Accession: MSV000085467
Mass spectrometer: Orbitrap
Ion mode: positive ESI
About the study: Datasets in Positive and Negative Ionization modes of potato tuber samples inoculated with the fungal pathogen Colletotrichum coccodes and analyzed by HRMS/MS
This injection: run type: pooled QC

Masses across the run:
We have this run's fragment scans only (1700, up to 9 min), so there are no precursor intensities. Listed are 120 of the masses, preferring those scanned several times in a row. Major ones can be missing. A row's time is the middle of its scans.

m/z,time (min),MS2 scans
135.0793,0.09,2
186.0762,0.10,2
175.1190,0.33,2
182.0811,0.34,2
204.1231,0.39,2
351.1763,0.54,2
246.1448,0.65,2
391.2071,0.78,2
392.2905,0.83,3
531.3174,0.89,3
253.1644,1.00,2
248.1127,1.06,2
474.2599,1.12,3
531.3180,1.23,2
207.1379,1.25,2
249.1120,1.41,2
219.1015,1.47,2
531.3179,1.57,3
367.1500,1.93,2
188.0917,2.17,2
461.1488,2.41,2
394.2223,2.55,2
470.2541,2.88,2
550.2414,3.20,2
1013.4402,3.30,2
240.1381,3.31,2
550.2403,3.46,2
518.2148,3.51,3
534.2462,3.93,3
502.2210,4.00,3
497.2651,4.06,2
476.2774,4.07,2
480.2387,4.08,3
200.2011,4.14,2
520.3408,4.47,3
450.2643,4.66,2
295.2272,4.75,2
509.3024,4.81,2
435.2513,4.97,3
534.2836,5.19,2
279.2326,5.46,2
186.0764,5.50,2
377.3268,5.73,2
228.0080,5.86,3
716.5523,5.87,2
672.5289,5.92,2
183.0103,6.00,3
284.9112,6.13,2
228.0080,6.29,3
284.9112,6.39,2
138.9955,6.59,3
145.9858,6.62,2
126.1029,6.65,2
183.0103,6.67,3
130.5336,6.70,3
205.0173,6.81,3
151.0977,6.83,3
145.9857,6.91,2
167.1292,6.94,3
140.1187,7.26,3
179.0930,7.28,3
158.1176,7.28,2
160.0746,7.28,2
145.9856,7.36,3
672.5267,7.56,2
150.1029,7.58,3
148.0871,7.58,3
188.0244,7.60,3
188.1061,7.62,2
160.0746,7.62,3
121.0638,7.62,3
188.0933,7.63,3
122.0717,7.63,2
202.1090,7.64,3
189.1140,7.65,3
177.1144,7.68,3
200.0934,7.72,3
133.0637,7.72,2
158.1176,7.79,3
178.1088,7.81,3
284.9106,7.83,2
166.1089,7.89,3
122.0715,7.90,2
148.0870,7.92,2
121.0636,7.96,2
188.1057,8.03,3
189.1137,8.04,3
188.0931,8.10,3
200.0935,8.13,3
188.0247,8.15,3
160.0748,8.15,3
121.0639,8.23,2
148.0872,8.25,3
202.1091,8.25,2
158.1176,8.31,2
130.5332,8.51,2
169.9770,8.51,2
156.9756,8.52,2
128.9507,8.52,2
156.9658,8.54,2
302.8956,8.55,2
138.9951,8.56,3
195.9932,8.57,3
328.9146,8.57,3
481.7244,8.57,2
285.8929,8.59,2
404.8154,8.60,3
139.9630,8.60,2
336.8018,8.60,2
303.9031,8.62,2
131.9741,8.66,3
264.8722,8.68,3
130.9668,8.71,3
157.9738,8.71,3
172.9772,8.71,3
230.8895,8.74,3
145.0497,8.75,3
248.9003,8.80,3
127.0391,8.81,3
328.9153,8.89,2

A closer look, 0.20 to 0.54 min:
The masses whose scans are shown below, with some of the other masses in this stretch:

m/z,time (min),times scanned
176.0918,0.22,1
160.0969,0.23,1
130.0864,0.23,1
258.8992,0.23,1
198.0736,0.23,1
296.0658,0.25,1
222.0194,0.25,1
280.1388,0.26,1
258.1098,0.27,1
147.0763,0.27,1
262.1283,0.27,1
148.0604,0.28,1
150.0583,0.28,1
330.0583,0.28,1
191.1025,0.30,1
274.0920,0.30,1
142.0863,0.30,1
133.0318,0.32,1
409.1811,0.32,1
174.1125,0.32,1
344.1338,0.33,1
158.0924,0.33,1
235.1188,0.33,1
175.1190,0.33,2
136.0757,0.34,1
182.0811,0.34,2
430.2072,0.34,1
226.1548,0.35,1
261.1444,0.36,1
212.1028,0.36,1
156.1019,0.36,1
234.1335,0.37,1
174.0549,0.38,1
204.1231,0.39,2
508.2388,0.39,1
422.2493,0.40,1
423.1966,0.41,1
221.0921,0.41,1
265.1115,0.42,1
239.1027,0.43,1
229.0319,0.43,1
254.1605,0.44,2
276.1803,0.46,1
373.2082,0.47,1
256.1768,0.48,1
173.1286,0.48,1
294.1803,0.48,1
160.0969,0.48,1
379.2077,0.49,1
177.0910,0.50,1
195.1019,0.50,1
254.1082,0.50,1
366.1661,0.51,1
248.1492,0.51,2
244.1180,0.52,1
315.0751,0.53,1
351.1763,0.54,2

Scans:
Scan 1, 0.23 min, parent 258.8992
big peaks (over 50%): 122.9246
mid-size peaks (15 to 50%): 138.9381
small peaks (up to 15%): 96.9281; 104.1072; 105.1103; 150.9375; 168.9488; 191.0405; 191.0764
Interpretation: Likely inorganic or metal-containing ion.

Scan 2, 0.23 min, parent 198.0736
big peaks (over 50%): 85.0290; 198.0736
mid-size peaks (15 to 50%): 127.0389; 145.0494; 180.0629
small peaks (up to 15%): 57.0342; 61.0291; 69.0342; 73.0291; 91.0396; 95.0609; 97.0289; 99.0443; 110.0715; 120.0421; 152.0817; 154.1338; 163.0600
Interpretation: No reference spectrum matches. Candidate ion formulas, none certain: C7H13NNaO4+, score 0.43. Neutral losses: H2O to 180.0629. By mass alone: 95.0609 C5H7N2+, 85.0290 C4H5O2+, 69.0342 C4H5O+.

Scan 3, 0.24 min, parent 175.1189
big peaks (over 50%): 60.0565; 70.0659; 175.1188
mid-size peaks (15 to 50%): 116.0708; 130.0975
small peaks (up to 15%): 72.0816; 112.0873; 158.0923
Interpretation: Putatively Arginine (C6H14N4O2, [M+H]+): N=C(N)NCCCC(N)C(=O)O. Belongs to Carboxylic acids and derivatives.
Peaks:
175.1188: C6H15N4O2+ precursor
158.0923: C6H12N3O2+ (NH3 lost)
130.0975: C5H12N3O+ (CH3NO lost)
116.0708: C5H10NO2+ (*CCCC(N)C(=O)O)
112.0873: C5H10N3+ (CH5NO2 lost)
72.0816: C4H10N+
70.0659: C4H8N+

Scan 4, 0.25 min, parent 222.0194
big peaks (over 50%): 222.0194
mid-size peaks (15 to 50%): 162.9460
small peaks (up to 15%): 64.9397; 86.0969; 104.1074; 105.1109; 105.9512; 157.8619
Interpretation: Ion formula probably C5H13KNO4S+. This spectrum alone may not be enough to confirm it.
Ranked candidates for C5H13NO4S [M+K]+:
choline sulfate, C[N+](C)(C)CCOS(=O)(=O)[O-]: 46%
not listed: 54%
Peaks:
222.0194: C5H13KNO4S+ precursor
162.9460: C2H4KO4S+ (C3H9N lost)
86.0969: C5H12N+

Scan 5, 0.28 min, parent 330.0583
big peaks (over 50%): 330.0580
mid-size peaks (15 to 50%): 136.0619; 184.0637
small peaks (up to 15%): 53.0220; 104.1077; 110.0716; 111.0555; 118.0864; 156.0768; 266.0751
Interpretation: Ion formula C11H17KNO8+; adduct and structure open. Another ion of the same compound would help confirm this.

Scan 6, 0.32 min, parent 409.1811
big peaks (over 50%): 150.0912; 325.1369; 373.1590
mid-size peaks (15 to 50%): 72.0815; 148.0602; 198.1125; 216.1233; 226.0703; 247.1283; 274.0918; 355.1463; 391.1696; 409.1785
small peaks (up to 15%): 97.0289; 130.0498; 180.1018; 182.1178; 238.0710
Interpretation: C16H29N2O10+; most likely C16H28N2O10 as [M+H]+. No structure assigned. Likely class: Carboxylic acids and derivatives.
Ranked candidates for C16H28N2O10 [M+H]+:
N-(1-deoxyfructos-1-yl)-valyl-glutamate, CC(C)C(NCC1(O)OCC(O)C(O)C1O)C(=O)NC(CCC(=O)O)C(=O)O: 11%
N-(1-deoxyfructos-1-yl)-isoleucyl-aspartate, CCC(C)C(NCC1(O)OCC(O)C(O)C1O)C(=O)NC(CC(=O)O)C(=O)O: 3%
CC(C)C(NCC(=O)C(O)C(O)C(O)CO)C(=O)NC(CCC(=O)O)C(=O)O (in silico): 3%
not listed: 83%
Peaks:
409.1785: C16H29N2O10+ precursor
274.0918: C11H16NO7+
247.1283: C10H19N2O5+
216.1233: C10H18NO4+
198.1125: C10H16NO3+
182.1178: C10H16NO2+
180.1018: C10H14NO2+
150.0912: C9H12NO+
148.0602: C5H10NO4+
130.0498: C5H8NO3+
97.0289: C5H5O2+
72.0815: C4H10N+

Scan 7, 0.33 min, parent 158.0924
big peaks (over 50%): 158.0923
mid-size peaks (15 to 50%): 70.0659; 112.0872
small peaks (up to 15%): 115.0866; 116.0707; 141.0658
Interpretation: Comes out with scan 3, and together they fit one molecule, C6H14N4O2, as [M+H]+ there and [M+H-NH3]+ here. That would make the ion C6H12N3O2+.
Ranked candidates for C6H11N3O2 [M+H]+:
2-amino-5-(cyanoamino)pentanoic acid, N#CNCCCC(N)C(=O)O: 30%
NC1=NCCCC(C(=O)O)N1: 23%
2-amino-2-(propyliminomethylimino)acetic acid, CCCN=CN=C(N)C(=O)O: 4%
not listed: 43%
Peaks:
158.0923: C6H12N3O2+ precursor
141.0658: C6H9N2O2+ (NH3 lost)
116.0707: C5H10NO2+ (CH2N2 lost)
115.0866: C5H11N2O+ (HNCO lost)
112.0872: C5H10N3+ (CH2O2 lost)
70.0659: C4H8N+ (C2H4N2O2 lost)

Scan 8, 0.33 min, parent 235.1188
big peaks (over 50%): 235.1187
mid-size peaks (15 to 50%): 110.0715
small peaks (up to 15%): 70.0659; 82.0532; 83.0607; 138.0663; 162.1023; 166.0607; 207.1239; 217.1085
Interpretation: Ion formula C11H15N4O2+; adduct and structure open. Likely class: Carboxylic acids and derivatives.
Peaks:
235.1187: C11H15N4O2+ precursor
217.1085: C11H13N4O+ (H2O lost)
207.1239: C10H15N4O+ (CO lost)
166.0607: C7H8N3O2+ (C4H7N lost)
162.1023: C9H12N3+ (C2H3NO2 lost)
138.0663: C6H8N3O+ (C5H7NO lost)
110.0715: C5H8N3+
83.0607: C4H7N2+
70.0659: C4H8N+

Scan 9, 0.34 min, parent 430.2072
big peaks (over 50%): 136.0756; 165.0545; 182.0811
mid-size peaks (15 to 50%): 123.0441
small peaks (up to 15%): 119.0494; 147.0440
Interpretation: Level 4: C20H32NO9+.
Peaks:
182.0811: C9H12NO3+
165.0545: C9H9O3+
147.0440: C9H7O2+
123.0441: C7H7O2+
119.0494: C8H7O+

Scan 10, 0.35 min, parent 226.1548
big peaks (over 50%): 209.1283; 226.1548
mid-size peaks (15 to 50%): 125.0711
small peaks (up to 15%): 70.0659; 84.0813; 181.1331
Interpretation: C11H20N3O2+; most likely C11H19N3O2 as [M+H]+. No structure assigned. Likely class: Carboxylic acids and derivatives.
Peaks:
226.1548: C11H20N3O2+ precursor
209.1283: C11H17N2O2+ (NH3 lost)
181.1331: C10H17N2O+ (CH3NO lost)
125.0711: C6H9N2O+
84.0813: C5H10N+
70.0659: C4H8N+

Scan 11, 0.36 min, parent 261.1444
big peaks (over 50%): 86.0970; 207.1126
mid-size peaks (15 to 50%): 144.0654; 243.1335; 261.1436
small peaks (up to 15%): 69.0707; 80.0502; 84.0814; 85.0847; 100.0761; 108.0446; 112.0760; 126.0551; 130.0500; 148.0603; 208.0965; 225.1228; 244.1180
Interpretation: Ion formula C11H21N2O5+; adduct and structure open.
Peaks:
261.1436: C11H21N2O5+ precursor
244.1180: C11H18NO5+ (NH3 lost)
243.1335: C11H19N2O4+ (H2O lost)
225.1228: C11H17N2O3+ (2 H2O lost)
208.0965: C11H14NO3+ (2 H2O + NH3 lost)
207.1126: C11H15N2O2+ (3 H2O lost)
148.0603: C5H10NO4+
144.0654: C6H10NO3+
130.0500: C5H8NO3+
126.0551: C6H8NO2+
112.0760: C6H10NO+
108.0446: C6H6NO+
100.0761: C5H10NO+
86.0970: C5H12N+
84.0814: C5H10N+
80.0502: C5H6N+
69.0707: C5H9+

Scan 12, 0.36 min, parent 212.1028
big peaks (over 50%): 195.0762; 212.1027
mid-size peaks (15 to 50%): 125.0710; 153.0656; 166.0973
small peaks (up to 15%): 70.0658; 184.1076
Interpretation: C9H14N3O3+; most likely C9H13N3O3 as [M+H]+. No structure assigned. Likely class: Carboxylic acids and derivatives.
Peaks:
212.1027: C9H14N3O3+ precursor
195.0762: C9H11N2O3+ (NH3 lost)
184.1076: C8H14N3O2+ (CO lost)
166.0973: C8H12N3O+ (CH2O2 lost)
153.0656: C7H9N2O2+ (C2H5NO lost)
125.0710: C6H9N2O+ (C3H5NO2 lost)
70.0658: C4H8N+

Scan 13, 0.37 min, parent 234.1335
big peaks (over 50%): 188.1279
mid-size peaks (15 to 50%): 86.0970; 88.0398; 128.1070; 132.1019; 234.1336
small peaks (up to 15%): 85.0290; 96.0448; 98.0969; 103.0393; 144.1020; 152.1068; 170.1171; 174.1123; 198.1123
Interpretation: C10H20NO5+; most likely C10H19NO5 as [M+H]+. No structure assigned. Likely class: Carboxylic acids and derivatives.
Ranked candidates for C10H19NO5 [M+H]+:
CC(C)CC(NCC(O)CC(=O)O)C(=O)O (in silico): 16%
CC(C)CC(NCCC(O)C(=O)O)C(=O)O: 11%
not listed: 73%
Peaks:
234.1336: C10H20NO5+ precursor
198.1123: C10H16NO3+ (2 H2O lost)
188.1279: C9H18NO3+ (CH2O2 lost)
174.1123: C8H16NO3+ (C2H4O2 lost)
170.1171: C9H16NO2+ (CH2O2 + H2O lost)
152.1068: C9H14NO+
144.1020: C7H14NO2+ (C3H6O3 lost)
132.1019: C6H14NO2+
128.1070: C7H14NO+
103.0393: C4H7O3+
98.0969: C6H12N+
96.0448: C5H6NO+
88.0398: C3H6NO2+
86.0970: C5H12N+
85.0290: C4H5O2+

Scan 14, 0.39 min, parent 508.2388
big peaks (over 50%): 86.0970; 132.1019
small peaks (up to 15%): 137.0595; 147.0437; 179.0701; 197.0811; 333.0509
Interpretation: Precursor ion composition C22H38NO12+; no structure assigned.
Peaks:
197.0811: C10H13O4+
179.0701: C10H11O3+
147.0437: C9H7O2+
137.0595: C8H9O2+

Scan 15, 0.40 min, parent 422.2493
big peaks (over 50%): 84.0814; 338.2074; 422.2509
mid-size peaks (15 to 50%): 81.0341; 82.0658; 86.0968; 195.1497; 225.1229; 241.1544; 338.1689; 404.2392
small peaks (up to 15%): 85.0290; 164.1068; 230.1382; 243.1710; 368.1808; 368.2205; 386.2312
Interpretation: C18H36N3O8+; most likely C18H35N3O8 as [M+H]+. No structure assigned. Likely class: Carboxylic acids and derivatives.
Peaks:
422.2509: C18H36N3O8+ precursor
404.2392: C18H34N3O7+ (H2O lost)
338.2074: C17H28N3O4+
243.1710: C12H23N2O3+
241.1544: C12H21N2O3+
230.1382: C11H20NO4+
225.1229: C11H17N2O3+
195.1497: C11H19N2O+
164.1068: C10H14NO+
86.0968: C5H12N+
85.0290: C4H5O2+
84.0814: C5H10N+
82.0658: C5H8N+
81.0341: C5H5O+

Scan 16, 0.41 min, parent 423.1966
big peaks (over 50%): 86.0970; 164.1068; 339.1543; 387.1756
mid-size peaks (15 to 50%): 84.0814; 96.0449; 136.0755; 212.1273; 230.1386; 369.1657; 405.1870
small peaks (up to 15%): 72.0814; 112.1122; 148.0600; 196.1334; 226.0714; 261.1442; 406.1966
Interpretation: C17H31N2O10+; most likely C17H30N2O10 as [M+H]+. No structure assigned. Likely class: Carboxylic acids and derivatives.
Ranked candidates for C17H30N2O10 [M+H]+:
CC(C)CC(NCC(=O)C(O)C(O)C(O)CO)C(=O)NC(CCC(=O)O)C(=O)O (in silico): 14%
N-Fructosyl isoleucylglutamate, CCC(C)C(NCC1(O)OCC(O)C(O)C1O)C(=O)NC(CCC(=O)O)C(=O)O: 5%
CCC(C)C(NCC(=O)C(O)C(O)C(O)CO)C(=O)NC(CCC(=O)O)C(=O)O (in silico): 3%
not listed: 78%
Peaks:
406.1966: C17H30N2O9+•
405.1870: C17H29N2O9+ (H2O lost)
387.1756: C17H27N2O8+ (2 H2O lost)
369.1657: C17H25N2O7+ (3 H2O lost)
339.1543: C16H23N2O6+
261.1442: C11H21N2O5+
230.1386: C11H20NO4+
226.0714: C10H12NO5+
196.1334: C11H18NO2+
164.1068: C10H14NO+
148.0600: C5H10NO4+
136.0755: C8H10NO+
112.1122: C7H14N+
96.0449: C5H6NO+
86.0970: C5H12N+
84.0814: C5H10N+
72.0814: C4H10N+

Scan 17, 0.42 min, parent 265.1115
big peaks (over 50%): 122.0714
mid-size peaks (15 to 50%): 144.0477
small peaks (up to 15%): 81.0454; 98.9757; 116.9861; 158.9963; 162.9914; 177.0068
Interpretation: Ion formula C12H17N4OS+; adduct and structure open. Likely class: Diazines.
Peaks:
144.0477: C6H10NOS+
122.0714: C6H8N3+
81.0454: C4H5N2+

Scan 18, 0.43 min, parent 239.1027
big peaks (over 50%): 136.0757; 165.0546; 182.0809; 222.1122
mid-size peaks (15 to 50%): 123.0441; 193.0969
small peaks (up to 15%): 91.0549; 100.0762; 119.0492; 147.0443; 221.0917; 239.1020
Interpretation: [M+H]+ of C11H14N2O4: Gly-Tyr, NCC(=O)NC(Cc1ccc(O)cc1)C(=O)O, or an isomer much like it. Likely class: Carboxylic acids and derivatives.
Peaks:
239.1020: C11H15N2O4+ precursor
221.0917: C11H13N2O3+ (H2O lost)
193.0969: C10H13N2O2+ (CH2O2 lost)
182.0809: C9H12NO3+ (C2H3NO lost)
165.0546: C9H9O3+ (C2H6N2O lost)
147.0443: C9H7O2+ (C2H8N2O2 lost)
136.0757: C8H10NO+
123.0441: C7H7O2+
119.0492: C8H7O+
100.0762: C5H10NO+
91.0549: C7H7+

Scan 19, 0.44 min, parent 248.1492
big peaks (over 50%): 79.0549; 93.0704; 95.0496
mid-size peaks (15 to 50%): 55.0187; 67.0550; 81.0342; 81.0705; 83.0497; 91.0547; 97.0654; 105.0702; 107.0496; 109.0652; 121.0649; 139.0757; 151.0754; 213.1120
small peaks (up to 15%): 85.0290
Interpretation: C11H22NO5+; most likely C11H18O5 as [M+NH4]+. No structure assigned.
Peaks:
213.1120: C11H17O4+ (H2O + NH3 lost)
151.0754: C9H11O2+
139.0757: C8H11O2+
121.0649: C8H9O+
109.0652: C7H9O+
107.0496: C7H7O+
105.0702: C8H9+
97.0654: C6H9O+
95.0496: C6H7O+
93.0704: C7H9+
91.0547: C7H7+
85.0290: C4H5O2+
83.0497: C5H7O+
81.0705: C6H9+
81.0342: C5H5O+
79.0549: C6H7+
67.0550: C5H7+
55.0187: C3H3O+

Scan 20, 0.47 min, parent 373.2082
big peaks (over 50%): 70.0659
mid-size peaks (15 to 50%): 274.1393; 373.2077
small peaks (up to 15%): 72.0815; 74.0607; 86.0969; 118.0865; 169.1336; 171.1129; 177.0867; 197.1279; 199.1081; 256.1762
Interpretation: C16H29N4O6+; most likely C16H28N4O6 as [M+H]+. No structure assigned. Likely class: Polypeptides.
Ranked candidates for C16H28N4O6 [M+H]+:
CC(C)C(N)C(=O)N1CCCC1C(=O)NC(C(=O)NCC(=O)O)C(C)O (in silico): 15%
not listed: 85%
Peaks:
373.2077: C16H29N4O6+ precursor
274.1393: C11H20N3O5+ (C5H9NO lost)
199.1081: C9H15N2O3+
197.1279: C10H17N2O2+
177.0867: C6H13N2O4+
171.1129: C8H15N2O2+
169.1336: C9H17N2O+
118.0865: C5H12NO2+
86.0969: C5H12N+
74.0607: C3H8NO+
72.0815: C4H10N+
70.0659: C4H8N+

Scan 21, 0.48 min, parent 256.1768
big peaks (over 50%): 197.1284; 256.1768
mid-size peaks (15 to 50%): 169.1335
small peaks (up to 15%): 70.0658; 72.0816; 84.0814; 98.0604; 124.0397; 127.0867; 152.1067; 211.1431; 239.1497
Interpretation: C11H22N5O2+; most likely C11H21N5O2 as [M+H]+. No structure assigned. Likely class: Carboxylic acids and derivatives.
Ranked candidates for C11H21N5O2 [M+H]+:
CC(C)C1NC(=O)C(CCCNC(=N)N)NC1=O (in silico): 18%
not listed: 82%
Peaks:
256.1768: C11H22N5O2+ precursor
239.1497: C11H19N4O2+ (NH3 lost)
197.1284: C10H17N2O2+ (CH5N3 lost)
169.1335: C9H17N2O+ (C2H5N3O lost)
152.1067: C9H14NO+
127.0867: C6H11N2O+
124.0397: C6H6NO2+
98.0604: C5H8NO+
84.0814: C5H10N+
72.0816: C4H10N+
70.0658: C4H8N+

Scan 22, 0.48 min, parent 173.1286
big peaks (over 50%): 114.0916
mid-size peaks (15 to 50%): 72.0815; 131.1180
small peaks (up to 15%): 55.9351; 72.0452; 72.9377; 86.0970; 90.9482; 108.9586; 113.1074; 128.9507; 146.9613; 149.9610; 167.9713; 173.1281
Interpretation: Level 2: N-(4-acetamidobutyl)acetamide | C8H16N2O2 | [M+H]+ | CC(=O)NCCCCNC(C)=O. (Organic acids and derivatives / Carboxylic acids and derivatives).
Peaks:
173.1281: C8H17N2O2+ precursor
131.1180: C6H15N2O+ (C2H2O lost)
114.0916: C6H12NO+ (*CCCCNC(C)=O)
113.1074: C6H13N2+ (C2H4O2 lost)
86.0970: C5H12N+ (C3H5NO2 lost)
72.0815: C4H10N+
72.0452: C3H6NO+

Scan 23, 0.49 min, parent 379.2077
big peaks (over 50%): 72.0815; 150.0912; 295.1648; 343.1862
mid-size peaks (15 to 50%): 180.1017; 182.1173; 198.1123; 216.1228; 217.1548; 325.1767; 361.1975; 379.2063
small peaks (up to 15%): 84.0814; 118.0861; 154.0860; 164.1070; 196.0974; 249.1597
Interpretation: C16H31N2O8+; most likely C16H30N2O8 as [M+H]+. No structure assigned. Likely class: Carboxylic acids and derivatives.
Ranked candidates for C16H30N2O8 [M+H]+:
CC(C)C(NC(=O)C(NCC(=O)C(O)C(O)C(O)CO)C(C)C)C(=O)O (in silico): 15%
CC(C)C(NC(=O)C(NCC1(O)OCC(O)C(O)C1O)C(C)C)C(=O)O (in silico): 4%
not listed: 81%
Peaks:
379.2063: C16H31N2O8+ precursor
361.1975: C16H29N2O7+ (H2O lost)
343.1862: C16H27N2O6+ (2 H2O lost)
325.1767: C16H25N2O5+ (3 H2O lost)
295.1648: C15H23N2O4+
249.1597: C14H21N2O2+
217.1548: C10H21N2O3+
216.1228: C10H18NO4+
198.1123: C10H16NO3+
196.0974: C10H14NO3+
182.1173: C10H16NO2+
180.1017: C10H14NO2+
164.1070: C10H14NO+
154.0860: C8H12NO2+
150.0912: C9H12NO+
118.0861: C5H12NO2+
84.0814: C5H10N+
72.0815: C4H10N+

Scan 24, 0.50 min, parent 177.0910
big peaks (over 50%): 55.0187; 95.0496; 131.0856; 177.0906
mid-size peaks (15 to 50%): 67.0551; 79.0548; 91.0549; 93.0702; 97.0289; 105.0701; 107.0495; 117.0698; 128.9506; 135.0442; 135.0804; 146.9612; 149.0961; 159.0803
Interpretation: Ion formula C11H13O2+; adduct and structure open.
Peaks:
177.0906: C11H13O2+ precursor
159.0803: C11H11O+ (H2O lost)
149.0961: C10H13O+ (CO lost)
135.0804: C9H11O+ (C2H2O lost)
135.0442: C8H7O2+ (C3H6 lost)
131.0856: C10H11+ (CH2O2 lost)
117.0698: C9H9+ (C2H4O2 lost)
107.0495: C7H7O+ (C4H6O lost)
105.0701: C8H9+ (C3H4O2 lost)
97.0289: C5H5O2+ (C6H8 lost)
95.0496: C6H7O+ (C5H6O lost)
93.0702: C7H9+ (C4H4O2 lost)
91.0549: C7H7+ (C4H6O2 lost)
79.0548: C6H7+ (C5H6O2 lost)
67.0551: C5H7+
55.0187: C3H3O+

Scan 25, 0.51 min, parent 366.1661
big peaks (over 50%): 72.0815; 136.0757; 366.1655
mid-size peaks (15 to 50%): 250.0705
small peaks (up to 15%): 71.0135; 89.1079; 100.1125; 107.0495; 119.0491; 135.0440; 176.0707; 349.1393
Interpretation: Ion formula C17H24N3O6+; adduct and structure open. Likely class: Carboxylic acids and derivatives.
Peaks:
366.1655: C17H24N3O6+ precursor
349.1393: C17H21N2O6+ (NH3 lost)
250.0705: C12H12NO5+
176.0707: C10H10NO2+
136.0757: C8H10NO+
135.0440: C8H7O2+
119.0491: C8H7O+
107.0495: C7H7O+
100.1125: C6H14N+
89.1079: C4H13N2+
72.0815: C4H10N+
71.0135: C3H3O2+

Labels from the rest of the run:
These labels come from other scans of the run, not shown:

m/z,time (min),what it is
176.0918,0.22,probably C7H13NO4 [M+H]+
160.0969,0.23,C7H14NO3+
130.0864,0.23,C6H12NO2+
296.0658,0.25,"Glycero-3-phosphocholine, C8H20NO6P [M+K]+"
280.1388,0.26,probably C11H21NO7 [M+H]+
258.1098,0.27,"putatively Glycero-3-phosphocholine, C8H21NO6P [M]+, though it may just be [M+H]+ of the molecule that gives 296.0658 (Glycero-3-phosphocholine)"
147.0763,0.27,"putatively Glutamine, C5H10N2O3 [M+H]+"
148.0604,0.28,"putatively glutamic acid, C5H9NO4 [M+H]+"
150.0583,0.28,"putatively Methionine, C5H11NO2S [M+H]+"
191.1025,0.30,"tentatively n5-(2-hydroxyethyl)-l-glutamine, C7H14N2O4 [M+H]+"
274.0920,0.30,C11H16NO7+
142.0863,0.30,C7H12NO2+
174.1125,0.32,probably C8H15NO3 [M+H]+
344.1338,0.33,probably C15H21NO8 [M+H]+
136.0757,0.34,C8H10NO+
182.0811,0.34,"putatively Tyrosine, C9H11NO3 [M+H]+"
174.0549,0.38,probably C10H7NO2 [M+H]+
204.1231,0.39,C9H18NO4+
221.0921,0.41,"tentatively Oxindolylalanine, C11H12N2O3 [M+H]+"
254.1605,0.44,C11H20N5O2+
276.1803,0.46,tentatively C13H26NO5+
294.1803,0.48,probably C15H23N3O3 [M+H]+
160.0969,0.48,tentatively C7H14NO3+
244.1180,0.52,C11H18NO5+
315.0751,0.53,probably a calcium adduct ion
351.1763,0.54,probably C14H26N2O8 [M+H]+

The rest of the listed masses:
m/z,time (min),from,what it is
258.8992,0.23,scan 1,probably an inorganic or metal-containing ion
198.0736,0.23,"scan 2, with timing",probably [M+Na]+ of the molecule that gives 176.0918 (C7H13NO4)
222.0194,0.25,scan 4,tentatively C5H13KNO4S+
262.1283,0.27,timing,probably [M+H-H2O]+ of the molecule that gives 280.1388 (C11H21NO7)
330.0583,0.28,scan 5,probably C11H17KNO8+
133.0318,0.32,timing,probably [M+H-NH3]+ of the molecule that gives 150.0583 (putatively Methionine)
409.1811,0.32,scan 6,probably C16H28N2O10 [M+H]+
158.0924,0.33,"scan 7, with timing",probably [M+H-NH3]+ of the molecule that gives 175.1190 (putatively Arginine)
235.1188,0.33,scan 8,C11H15N4O2+
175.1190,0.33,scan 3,"putatively Arginine, C6H14N4O2 [M+H]+"
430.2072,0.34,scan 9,C20H32NO9+
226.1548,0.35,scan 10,probably C11H19N3O2 [M+H]+
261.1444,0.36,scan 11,C11H21N2O5+
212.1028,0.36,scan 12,probably C9H13N3O3 [M+H]+
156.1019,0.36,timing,probably [M+H-H2O]+ of the molecule that gives 174.1125 (C8H15NO3)
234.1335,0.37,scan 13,probably C10H19NO5 [M+H]+
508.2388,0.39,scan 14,C22H38NO12+
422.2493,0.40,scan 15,probably C18H35N3O8 [M+H]+
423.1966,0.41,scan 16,probably C17H30N2O10 [M+H]+
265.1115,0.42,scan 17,C12H17N4OS+
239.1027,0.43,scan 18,"Gly-Tyr or an isomer, C11H14N2O4 [M+H]+"
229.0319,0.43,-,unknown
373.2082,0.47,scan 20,probably C16H28N4O6 [M+H]+
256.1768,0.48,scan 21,probably C11H21N5O2 [M+H]+
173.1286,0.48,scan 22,"putatively N-(4-acetamidobutyl)acetamide, C8H16N2O2 [M+H]+"
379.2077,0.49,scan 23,probably C16H30N2O8 [M+H]+
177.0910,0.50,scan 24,C11H13O2+
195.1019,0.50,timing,probably [M+H-2H2O]+ of the molecule that gives 248.1492 (C11H18O5)
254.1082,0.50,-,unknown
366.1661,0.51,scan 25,C17H24N3O6+
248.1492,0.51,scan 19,probably C11H18O5 [M+NH4]+

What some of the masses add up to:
- At 0.22 min, 2 masses probably come from one molecule, C7H13NO4: 176.0918 [M+H]+ and 198.0736 [M+Na]+.
- At 0.26 min, 2 masses probably come from one molecule, C11H21NO7: 280.1388 [M+H]+ and 262.1283 [M+H-H2O]+.
- At 0.28 min, 2 masses probably come from one molecule, putatively Methionine (C5H11NO2S): 150.0583 [M+H]+ and 133.0318 [M+H-NH3]+.
- At 0.32 min, 2 masses probably come from one molecule, C8H15NO3: 174.1125 [M+H]+ and 156.1019 [M+H-H2O]+.
- At 0.33 min, 2 masses probably come from one molecule, putatively Arginine (C6H14N4O2): 175.1190 [M+H]+ and 158.0924 [M+H-NH3]+.
- At 0.51 min, 2 masses probably come from one molecule, C11H18O5: 248.1492 [M+NH4]+ and 195.1019 [M+H-2H2O]+.